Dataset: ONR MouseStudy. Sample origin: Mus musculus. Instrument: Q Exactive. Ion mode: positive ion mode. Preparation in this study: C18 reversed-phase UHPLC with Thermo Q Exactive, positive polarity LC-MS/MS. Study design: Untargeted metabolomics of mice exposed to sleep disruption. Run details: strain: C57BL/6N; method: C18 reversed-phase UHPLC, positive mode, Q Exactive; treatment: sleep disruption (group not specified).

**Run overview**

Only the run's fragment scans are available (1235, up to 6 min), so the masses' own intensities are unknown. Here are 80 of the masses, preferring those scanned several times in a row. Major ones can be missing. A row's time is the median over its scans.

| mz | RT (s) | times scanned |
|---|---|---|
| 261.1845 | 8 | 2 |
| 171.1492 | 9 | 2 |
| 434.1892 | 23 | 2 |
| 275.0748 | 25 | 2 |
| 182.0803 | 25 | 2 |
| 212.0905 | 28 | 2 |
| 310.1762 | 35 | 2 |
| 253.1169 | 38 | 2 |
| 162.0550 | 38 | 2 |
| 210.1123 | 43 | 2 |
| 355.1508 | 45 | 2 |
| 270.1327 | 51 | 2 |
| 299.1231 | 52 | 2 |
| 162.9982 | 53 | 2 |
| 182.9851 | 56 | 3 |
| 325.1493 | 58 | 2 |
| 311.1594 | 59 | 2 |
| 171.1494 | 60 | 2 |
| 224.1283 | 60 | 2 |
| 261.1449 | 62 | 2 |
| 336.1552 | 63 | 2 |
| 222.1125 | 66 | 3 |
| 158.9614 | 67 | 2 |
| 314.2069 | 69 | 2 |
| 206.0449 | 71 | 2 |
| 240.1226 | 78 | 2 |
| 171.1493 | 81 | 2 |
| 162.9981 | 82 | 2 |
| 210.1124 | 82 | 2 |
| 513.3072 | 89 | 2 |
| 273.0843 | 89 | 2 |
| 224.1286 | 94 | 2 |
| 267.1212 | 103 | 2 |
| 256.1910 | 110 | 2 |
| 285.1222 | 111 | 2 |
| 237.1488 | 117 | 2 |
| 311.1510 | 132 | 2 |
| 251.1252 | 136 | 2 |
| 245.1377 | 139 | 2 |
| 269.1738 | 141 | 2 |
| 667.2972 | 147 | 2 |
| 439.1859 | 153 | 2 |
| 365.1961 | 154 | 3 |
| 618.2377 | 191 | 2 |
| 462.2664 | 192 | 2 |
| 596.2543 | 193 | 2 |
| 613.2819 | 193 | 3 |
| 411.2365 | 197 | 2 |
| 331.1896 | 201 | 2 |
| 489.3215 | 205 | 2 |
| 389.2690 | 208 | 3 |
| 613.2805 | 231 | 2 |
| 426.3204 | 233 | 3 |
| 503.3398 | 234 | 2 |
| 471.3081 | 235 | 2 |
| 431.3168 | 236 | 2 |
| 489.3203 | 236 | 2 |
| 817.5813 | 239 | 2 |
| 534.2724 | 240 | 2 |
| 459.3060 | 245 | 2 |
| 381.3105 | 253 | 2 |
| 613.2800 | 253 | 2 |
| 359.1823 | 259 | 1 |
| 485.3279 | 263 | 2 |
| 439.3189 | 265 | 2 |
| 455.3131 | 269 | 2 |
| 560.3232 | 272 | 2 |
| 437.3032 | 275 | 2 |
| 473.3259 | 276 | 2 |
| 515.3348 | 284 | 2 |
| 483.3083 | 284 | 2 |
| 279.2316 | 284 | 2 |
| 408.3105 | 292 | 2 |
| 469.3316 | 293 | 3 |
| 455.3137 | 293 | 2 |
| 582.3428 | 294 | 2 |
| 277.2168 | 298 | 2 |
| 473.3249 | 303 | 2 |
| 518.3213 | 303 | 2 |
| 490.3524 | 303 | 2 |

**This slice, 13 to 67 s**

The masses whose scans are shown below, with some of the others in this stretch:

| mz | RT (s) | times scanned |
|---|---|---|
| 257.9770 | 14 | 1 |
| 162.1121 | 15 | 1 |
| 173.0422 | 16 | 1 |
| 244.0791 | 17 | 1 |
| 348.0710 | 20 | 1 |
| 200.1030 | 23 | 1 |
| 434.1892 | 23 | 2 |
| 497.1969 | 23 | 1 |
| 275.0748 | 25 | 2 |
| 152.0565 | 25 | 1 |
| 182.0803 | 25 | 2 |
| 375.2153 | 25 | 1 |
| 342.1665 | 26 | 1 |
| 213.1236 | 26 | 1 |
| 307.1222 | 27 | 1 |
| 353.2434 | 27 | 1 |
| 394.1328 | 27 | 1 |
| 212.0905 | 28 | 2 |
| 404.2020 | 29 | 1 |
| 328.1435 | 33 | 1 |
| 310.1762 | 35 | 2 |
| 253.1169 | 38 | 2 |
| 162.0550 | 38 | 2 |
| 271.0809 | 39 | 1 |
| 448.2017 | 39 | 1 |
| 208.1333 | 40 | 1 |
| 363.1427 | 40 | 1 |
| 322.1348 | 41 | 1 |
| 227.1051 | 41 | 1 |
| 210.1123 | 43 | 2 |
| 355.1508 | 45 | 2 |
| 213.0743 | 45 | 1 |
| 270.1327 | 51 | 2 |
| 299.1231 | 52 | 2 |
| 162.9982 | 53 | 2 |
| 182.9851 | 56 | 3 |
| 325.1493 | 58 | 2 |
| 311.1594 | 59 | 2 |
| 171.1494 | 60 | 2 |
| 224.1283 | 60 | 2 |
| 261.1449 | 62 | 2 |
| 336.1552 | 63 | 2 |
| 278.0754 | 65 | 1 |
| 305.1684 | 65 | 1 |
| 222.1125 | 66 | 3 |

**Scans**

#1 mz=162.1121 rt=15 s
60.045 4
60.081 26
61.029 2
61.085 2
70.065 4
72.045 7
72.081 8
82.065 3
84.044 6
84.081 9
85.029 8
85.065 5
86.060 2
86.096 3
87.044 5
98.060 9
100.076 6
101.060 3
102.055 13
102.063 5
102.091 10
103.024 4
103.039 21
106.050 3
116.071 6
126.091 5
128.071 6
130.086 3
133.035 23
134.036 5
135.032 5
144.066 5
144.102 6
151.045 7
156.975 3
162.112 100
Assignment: The ion is C7H16NO3+.
Peak assignments: m/z 162.112 precursor; m/z 144.102 C7H14NO2+ (H2O lost); m/z 130.086 C6H12NO2+ (CH4O lost); m/z 128.071 C6H10NO2+; m/z 126.091 C7H12NO+ (2 H2O lost); m/z 116.071 C5H10NO2+ (C2H6O lost); m/z 106.050 C3H8NO3+ (C4H8 lost); m/z 103.039 C4H7O3+ (C3H9N lost); m/z 102.091 C5H12NO+ (C2H4O2 lost); m/z 102.055 C4H8NO2+ (C3H8O lost); m/z 101.060 C5H9O2+ (C2H7NO lost); m/z 100.076 C5H10NO+ (C2H6O2 lost); m/z 98.060 C5H8NO+; m/z 87.044 C4H7O2+ (C3H9NO lost); m/z 86.096 C5H12N+ (C2H4O3 lost); m/z 86.060 C4H8NO+ (C3H8O2 lost); m/z 85.065 C5H9O+ (C2H7NO2 lost); m/z 85.029 C4H5O2+; m/z 84.081 C5H10N+ (C2H6O3 lost); m/z 84.044 C4H6NO+; m/z 82.065 C5H8N+; m/z 72.081 C4H10N+ (C3H6O3 lost); m/z 72.045 C3H6NO+ (C4H10O2 lost); m/z 70.065 C4H8N+ (C3H8O3 lost); m/z 61.029 C2H5O2+; m/z 60.081 C3H10N+; m/z 60.045 C2H6NO+

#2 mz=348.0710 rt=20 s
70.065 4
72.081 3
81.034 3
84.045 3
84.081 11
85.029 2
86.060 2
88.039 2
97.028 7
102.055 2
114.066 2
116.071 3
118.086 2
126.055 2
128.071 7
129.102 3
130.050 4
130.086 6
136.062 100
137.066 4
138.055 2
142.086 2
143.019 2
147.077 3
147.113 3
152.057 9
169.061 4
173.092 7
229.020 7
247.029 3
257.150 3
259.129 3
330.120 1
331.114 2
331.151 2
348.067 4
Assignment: adenosine 5'-monophosphate, Nc1ncnc2c1ncn2C1OC(COP(=O)(O)O)C(O)C1O or a close isomer (C10H14N5O7P, [M+H]+).
Peak assignments: m/z 348.067 precursor; m/z 173.092 C7H13N2O3+; m/z 152.057 C5H6N5O+; m/z 136.062 C5H6N5+; m/z 130.086 C6H12NO2+; m/z 130.050 C5H8NO3+; m/z 128.071 C6H10NO2+; m/z 97.028 C5H5O2+; m/z 84.081 C5H10N+; m/z 70.065 C4H8N+
Chance of each structure for C10H14N5O7P [M+H]+: adenosine 5'-monophosphate, Nc1ncnc2c1ncn2C1OC(COP(=O)(O)O)C(O)C1O, p=48%; 2'-Adenylic acid, Nc1ncnc2c1ncn2C1OC(CO)C(O)C1OP(=O)(O)O, p=13%; 3'-AMP, Nc1ncnc2c1ncn2C1OC(CO)C(OP(=O)(O)O)C1O, p=6%; something else, p=33%

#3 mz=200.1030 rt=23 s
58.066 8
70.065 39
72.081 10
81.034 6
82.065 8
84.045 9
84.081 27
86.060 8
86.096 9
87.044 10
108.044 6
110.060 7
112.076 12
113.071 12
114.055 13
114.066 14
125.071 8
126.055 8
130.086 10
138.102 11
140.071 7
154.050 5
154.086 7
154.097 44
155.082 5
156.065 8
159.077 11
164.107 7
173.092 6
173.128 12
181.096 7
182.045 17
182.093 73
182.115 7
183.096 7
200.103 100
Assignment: Likely formula C8H13N3O3 ([M+H]+, ion C8H14N3O3+).
Peak assignments: m/z 200.103 precursor; m/z 182.093 C8H12N3O2+ (H2O lost); m/z 173.092 C7H13N2O3+ (HCN lost); m/z 159.077 C6H11N2O3+ (C2H3N lost); m/z 156.065 C7H10NO3+ (CH4N2 lost); m/z 155.082 C7H11N2O2+ (CH3NO lost); m/z 154.097 C7H12N3O+ (CH2O2 lost); m/z 154.050 C7H8NO3+ (CH6N2 lost); m/z 140.071 C7H10NO2+ (CH4N2O lost); m/z 138.102 C7H12N3+ (CH2O3 lost); m/z 130.086 C6H12NO2+ (C2H2N2O lost); m/z 126.055 C6H8NO2+ (C2H6N2O lost); m/z 125.071 C6H9N2O+ (C2H5NO2 lost); m/z 114.066 C4H8N3O+ (C4H6O2 lost); m/z 114.055 C5H8NO2+ (C3H6N2O lost); m/z 113.071 C5H9N2O+ (C3H5NO2 lost); m/z 112.076 C6H10NO+ (C2H4N2O2 lost); m/z 110.060 C6H8NO+ (C2H6N2O2 lost); m/z 108.044 C6H6NO+ (C2H8N2O2 lost); m/z 87.044 C4H7O2+; m/z 86.096 C5H12N+; m/z 86.060 C4H8NO+; m/z 84.081 C5H10N+; m/z 84.045 C4H6NO+; m/z 82.065 C5H8N+; m/z 81.034 C5H5O+; m/z 72.081 C4H10N+; m/z 70.065 C4H8N+; m/z 58.066 C3H8N+

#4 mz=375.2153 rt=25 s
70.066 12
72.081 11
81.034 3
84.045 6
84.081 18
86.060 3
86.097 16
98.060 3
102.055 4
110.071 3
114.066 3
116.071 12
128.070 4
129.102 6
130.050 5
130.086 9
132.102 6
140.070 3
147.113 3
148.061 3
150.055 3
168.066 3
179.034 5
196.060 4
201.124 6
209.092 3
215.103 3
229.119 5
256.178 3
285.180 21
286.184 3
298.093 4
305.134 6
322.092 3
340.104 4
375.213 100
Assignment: Low-mass fragments fit 130.050 C5H8NO3+, 116.071 C5H10NO2+, 102.055 C4H8NO2+, 86.097 C5H12N+, 86.060 C4H8NO+, 84.081 C5H10N+, 84.045 C4H6NO+, 72.081 C4H10N+, 70.066 C4H8N+. Possible markers: 86.097 (leucine or isoleucine immonium), 84.081 (lysine or pipecolate immonium), 84.045 (glutamate or glutamine fragment).

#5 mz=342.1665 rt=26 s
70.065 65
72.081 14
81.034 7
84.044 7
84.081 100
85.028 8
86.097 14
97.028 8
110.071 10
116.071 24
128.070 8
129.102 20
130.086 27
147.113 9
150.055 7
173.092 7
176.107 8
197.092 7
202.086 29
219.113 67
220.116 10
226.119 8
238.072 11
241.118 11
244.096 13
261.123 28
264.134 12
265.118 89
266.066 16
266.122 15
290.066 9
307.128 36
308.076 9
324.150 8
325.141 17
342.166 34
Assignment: Likely metal adduct ion.

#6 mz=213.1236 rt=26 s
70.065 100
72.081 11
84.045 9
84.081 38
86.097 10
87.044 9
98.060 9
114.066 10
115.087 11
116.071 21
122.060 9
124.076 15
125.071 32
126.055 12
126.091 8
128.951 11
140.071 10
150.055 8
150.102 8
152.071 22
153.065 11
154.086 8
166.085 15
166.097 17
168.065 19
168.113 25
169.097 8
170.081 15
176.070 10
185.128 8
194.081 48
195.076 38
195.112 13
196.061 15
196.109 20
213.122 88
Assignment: Best ion formula, uncertain: C10H17N2O3+. May be an in-source fragment.
Peak assignments: m/z 213.122 precursor; m/z 195.112 C10H15N2O2+ (H2O lost); m/z 185.128 C9H17N2O2+ (CO lost); m/z 170.081 C8H12NO3+ (C2H5N lost); m/z 169.097 C8H13N2O2+ (C2H4O lost); m/z 168.065 C8H10NO3+ (C2H7N lost); m/z 166.085 C9H12NO2+ (CH5NO lost); m/z 154.086 C8H12NO2+ (C2H5NO lost); m/z 153.065 C7H9N2O2+ (C3H8O lost); m/z 152.071 C8H10NO2+ (C2H7NO lost); m/z 150.055 C8H8NO2+; m/z 140.071 C7H10NO2+ (C3H7NO lost); m/z 126.091 C7H12NO+ (C3H5NO2 lost); m/z 126.055 C6H8NO2+ (C4H9NO lost); m/z 125.071 C6H9N2O+ (C4H8O2 lost); m/z 124.076 C7H10NO+ (C3H7NO2 lost); m/z 122.060 C7H8NO+ (C3H9NO2 lost); m/z 116.071 C5H10NO2+ (C5H7NO lost); m/z 115.087 C5H11N2O+ (C5H6O2 lost); m/z 98.060 C5H8NO+; m/z 87.044 C4H7O2+; m/z 86.097 C5H12N+; m/z 84.081 C5H10N+; m/z 84.045 C4H6NO+; m/z 72.081 C4H10N+; m/z 70.065 C4H8N+

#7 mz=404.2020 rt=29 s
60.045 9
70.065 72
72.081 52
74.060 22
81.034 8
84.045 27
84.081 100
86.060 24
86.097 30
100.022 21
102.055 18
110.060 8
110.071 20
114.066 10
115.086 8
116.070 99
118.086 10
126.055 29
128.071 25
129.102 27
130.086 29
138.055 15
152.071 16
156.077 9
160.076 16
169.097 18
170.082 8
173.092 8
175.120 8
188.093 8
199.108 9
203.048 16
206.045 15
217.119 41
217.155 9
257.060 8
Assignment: Formula candidates: C17H30N3O8+ 0.17. Low-mass fragments fit 126.055 C6H8NO2+, 118.086 C5H12NO2+, 116.070 C5H10NO2+, 115.086 C5H11N2O+, 102.055 C4H8NO2+, 86.097 C5H12N+, 86.060 C4H8NO+, 84.081 C5H10N+, 84.045 C4H6NO+, 74.060 C3H8NO+, 72.081 C4H10N+, 70.065 C4H8N+, 60.045 C2H6NO+. Possible markers: 86.097 (leucine or isoleucine immonium), 84.081 (lysine or pipecolate immonium), 84.045 (glutamate or glutamine fragment).

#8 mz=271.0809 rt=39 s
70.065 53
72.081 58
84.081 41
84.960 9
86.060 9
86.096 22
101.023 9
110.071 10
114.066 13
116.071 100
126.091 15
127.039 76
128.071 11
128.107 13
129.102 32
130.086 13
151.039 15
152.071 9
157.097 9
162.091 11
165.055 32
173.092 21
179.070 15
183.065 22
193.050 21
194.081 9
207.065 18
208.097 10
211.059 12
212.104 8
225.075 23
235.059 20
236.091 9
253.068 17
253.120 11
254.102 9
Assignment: Neutral losses: 2 H2O to 235.059, CH2O2 to 225.075, C2H4O2 to 211.059, CH2O2 + H2O to 207.065. Low-mass fragments fit 116.071 C5H10NO2+, 101.023 C4H5O3+, 86.060 C4H8NO+, 84.081 C5H10N+, 70.065 C4H8N+. Possible markers: 84.081 (lysine or pipecolate immonium), 70.065 (proline immonium).

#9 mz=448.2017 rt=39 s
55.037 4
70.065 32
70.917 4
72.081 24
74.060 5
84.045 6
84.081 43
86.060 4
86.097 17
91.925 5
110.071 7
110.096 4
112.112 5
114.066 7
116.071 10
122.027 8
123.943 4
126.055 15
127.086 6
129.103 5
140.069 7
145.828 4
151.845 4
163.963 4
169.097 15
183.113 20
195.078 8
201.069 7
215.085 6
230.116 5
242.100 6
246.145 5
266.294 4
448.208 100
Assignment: Low-mass fragments fit 129.103 C6H13N2O+, 116.071 C5H10NO2+, 112.112 C7H14N+, 110.096 C7H12N+, 86.097 C5H12N+, 86.060 C4H8NO+, 84.081 C5H10N+, 84.045 C4H6NO+, 74.060 C3H8NO+, 72.081 C4H10N+, 70.065 C4H8N+. Possible markers: 86.097 (leucine or isoleucine immonium), 84.081 (lysine or pipecolate immonium), 70.065 (proline immonium).

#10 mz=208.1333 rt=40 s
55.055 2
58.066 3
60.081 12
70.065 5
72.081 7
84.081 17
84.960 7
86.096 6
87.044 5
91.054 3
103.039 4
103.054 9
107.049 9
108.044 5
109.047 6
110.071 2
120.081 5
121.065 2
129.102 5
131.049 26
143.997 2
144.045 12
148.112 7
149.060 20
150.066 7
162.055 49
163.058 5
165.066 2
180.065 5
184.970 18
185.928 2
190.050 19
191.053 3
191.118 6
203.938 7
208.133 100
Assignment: The ion is C12H18NO2+. A better scan would help confirm this.

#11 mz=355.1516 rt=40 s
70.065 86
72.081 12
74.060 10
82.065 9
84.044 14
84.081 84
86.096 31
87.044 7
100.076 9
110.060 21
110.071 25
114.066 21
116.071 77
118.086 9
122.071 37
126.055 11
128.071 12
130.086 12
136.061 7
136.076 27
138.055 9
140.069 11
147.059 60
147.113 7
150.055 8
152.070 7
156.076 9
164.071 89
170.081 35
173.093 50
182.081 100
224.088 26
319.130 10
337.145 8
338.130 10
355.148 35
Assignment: Best ion formula, uncertain: C16H23N2O7+. A better scan would help confirm this.
Peak assignments: m/z 355.148 precursor; m/z 319.130 C16H19N2O5+ (2 H2O lost); m/z 182.081 C9H12NO3+; m/z 173.093 C7H13N2O3+; m/z 170.081 C8H12NO3+; m/z 164.071 C9H10NO2+; m/z 152.070 C8H10NO2+; m/z 150.055 C8H8NO2+; m/z 147.113 C6H15N2O2+; m/z 138.055 C7H8NO2+; m/z 136.076 C8H10NO+; m/z 136.061 C4H10NO4+; m/z 130.086 C6H12NO2+; m/z 128.071 C6H10NO2+; m/z 126.055 C6H8NO2+; m/z 118.086 C5H12NO2+; m/z 116.071 C5H10NO2+; m/z 110.060 C6H8NO+; m/z 100.076 C5H10NO+; m/z 87.044 C4H7O2+; m/z 86.096 C5H12N+; m/z 84.081 C5H10N+; m/z 84.044 C4H6NO+; m/z 82.065 C5H8N+; m/z 74.060 C3H8NO+; m/z 72.081 C4H10N+; m/z 70.065 C4H8N+

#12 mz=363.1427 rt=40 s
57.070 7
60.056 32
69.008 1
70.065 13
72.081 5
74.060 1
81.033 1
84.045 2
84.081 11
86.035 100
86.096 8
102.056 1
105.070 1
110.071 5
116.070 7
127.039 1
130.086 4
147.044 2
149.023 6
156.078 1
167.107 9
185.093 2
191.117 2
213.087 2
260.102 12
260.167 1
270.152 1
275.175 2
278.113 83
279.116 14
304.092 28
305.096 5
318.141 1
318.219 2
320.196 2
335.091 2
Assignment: Low-mass fragments fit 116.070 C5H10NO2+, 86.096 C5H12N+, 84.081 C5H10N+, 70.065 C4H8N+, 57.070 C4H9+.

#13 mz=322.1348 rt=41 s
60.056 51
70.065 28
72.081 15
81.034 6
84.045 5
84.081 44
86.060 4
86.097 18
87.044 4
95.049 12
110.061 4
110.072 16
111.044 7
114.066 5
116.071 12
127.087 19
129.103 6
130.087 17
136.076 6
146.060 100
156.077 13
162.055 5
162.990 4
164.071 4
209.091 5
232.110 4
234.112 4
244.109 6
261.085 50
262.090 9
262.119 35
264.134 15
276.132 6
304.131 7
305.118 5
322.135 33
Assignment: Low-mass fragments fit 127.087 C6H11N2O+, 116.071 C5H10NO2+, 86.097 C5H12N+, 84.081 C5H10N+, 81.034 C5H5O+, 72.081 C4H10N+, 70.065 C4H8N+. Possible markers: 86.097 (leucine or isoleucine immonium), 84.081 (lysine or pipecolate immonium), 70.065 (proline immonium).

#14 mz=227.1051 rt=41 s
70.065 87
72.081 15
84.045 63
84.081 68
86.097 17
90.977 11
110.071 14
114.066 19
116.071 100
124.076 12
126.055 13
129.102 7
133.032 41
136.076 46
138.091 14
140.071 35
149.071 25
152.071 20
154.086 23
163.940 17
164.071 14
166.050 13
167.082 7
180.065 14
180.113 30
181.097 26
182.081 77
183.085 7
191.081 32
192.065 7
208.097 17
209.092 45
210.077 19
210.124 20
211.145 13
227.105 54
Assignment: Best ion formula, uncertain: C7H19N2O4S+. Another ion of the same compound would help confirm this.

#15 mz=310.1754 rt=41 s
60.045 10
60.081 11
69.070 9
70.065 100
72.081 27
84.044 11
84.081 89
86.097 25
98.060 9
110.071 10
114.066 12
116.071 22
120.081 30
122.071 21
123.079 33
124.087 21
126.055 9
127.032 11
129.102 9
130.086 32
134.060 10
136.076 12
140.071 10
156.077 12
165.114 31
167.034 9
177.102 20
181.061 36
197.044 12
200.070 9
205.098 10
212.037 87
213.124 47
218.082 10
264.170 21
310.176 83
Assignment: [M+H]+ of C15H23N3O4; a weak lead is Pro-Pro-Pro, O=C(O)C1CCCN1C(=O)C1CCCN1C(=O)C1CCCN1 or something close to it.
Peak assignments: m/z 310.176 precursor; m/z 264.170 C14H22N3O2+ (CH2O2 lost); m/z 218.082 C12H12NO3+; m/z 213.124 C10H17N2O3+ (C5H7NO lost); m/z 205.098 C11H13N2O2+; m/z 200.070 C12H10NO2+; m/z 197.044 C7H7N3O4+•; m/z 181.061 C8H9N2O3+; m/z 177.102 C10H13N2O+; m/z 167.034 C8H7O4+; m/z 156.077 C6H10N3O2+; m/z 140.071 C7H10NO2+; m/z 136.076 C8H10NO+; m/z 134.060 C8H8NO+; m/z 130.086 C6H12NO2+; m/z 129.102 C6H13N2O+; m/z 126.055 C6H8NO2+; m/z 124.087 C6H10N3+; m/z 123.079 C6H9N3+•; m/z 122.071 C6H8N3+; m/z 120.081 C8H10N+; m/z 116.071 C5H10NO2+; m/z 114.066 C4H8N3O+; m/z 110.071 C5H8N3+; m/z 98.060 C5H8NO+; m/z 86.097 C5H12N+; m/z 84.081 C5H10N+; m/z 84.044 C4H6NO+; m/z 72.081 C4H10N+; m/z 70.065 C4H8N+; m/z 69.070 C5H9+; m/z 60.081 C3H10N+; m/z 60.045 C2H6NO+

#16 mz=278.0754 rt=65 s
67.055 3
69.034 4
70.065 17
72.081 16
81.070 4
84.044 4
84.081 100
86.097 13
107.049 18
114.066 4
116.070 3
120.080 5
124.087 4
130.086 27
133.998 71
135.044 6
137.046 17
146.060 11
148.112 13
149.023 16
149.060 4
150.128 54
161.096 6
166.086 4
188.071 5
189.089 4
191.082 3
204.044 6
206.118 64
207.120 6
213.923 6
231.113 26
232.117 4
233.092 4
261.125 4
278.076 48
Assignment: Low-mass fragments fit 120.080 C8H10N+, 84.081 C5H10N+, 72.081 C4H10N+, 70.065 C4H8N+. Possible markers: 84.081 (lysine or pipecolate immonium), 70.065 (proline immonium).

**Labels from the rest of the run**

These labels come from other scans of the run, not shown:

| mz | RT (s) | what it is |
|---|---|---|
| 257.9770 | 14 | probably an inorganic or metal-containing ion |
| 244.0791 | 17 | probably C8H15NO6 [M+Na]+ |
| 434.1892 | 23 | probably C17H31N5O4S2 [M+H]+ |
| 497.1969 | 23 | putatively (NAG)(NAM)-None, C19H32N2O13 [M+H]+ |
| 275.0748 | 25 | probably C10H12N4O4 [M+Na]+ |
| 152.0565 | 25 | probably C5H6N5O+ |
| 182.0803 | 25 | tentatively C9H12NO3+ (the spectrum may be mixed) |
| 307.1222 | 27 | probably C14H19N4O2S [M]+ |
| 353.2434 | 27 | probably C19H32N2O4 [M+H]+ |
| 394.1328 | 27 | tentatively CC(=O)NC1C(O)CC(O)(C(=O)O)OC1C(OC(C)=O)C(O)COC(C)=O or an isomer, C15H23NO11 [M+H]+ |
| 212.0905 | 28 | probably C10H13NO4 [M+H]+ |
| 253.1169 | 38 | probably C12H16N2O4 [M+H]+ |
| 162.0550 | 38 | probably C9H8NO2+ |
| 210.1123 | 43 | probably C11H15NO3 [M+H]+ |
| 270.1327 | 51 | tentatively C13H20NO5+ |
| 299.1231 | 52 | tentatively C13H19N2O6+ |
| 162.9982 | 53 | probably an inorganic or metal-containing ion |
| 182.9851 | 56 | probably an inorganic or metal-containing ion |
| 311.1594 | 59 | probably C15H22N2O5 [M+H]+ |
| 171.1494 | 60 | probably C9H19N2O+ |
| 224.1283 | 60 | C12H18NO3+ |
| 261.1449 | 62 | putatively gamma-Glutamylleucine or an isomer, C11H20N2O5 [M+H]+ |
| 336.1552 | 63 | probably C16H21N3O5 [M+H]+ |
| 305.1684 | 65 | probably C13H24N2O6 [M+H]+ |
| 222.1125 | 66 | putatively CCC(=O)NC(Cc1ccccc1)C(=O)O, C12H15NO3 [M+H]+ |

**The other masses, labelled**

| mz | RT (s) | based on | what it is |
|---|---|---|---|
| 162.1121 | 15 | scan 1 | C7H16NO3+ |
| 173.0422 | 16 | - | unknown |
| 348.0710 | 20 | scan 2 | adenosine 5'-monophosphate or an isomer, C10H14N5O7P [M+H]+ |
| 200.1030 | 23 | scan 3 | probably C8H13N3O3 [M+H]+ |
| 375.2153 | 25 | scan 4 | unknown |
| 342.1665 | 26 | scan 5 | probably a metal adduct ion |
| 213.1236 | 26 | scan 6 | tentatively C10H17N2O3+ |
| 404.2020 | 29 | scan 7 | unknown |
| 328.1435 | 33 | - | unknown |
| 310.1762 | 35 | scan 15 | tentatively Pro-Pro-Pro or an isomer, C15H23N3O4 [M+H]+ |
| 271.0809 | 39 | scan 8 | unknown |
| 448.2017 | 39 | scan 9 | unknown |
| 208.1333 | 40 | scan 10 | probably C12H18NO2+ |
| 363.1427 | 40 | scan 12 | unknown |
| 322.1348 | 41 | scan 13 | unknown |
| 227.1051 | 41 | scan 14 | tentatively C7H19N2O4S+ |
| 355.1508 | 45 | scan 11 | tentatively C16H23N2O7+ |
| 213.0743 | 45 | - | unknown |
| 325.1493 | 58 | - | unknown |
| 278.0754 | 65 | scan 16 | unknown |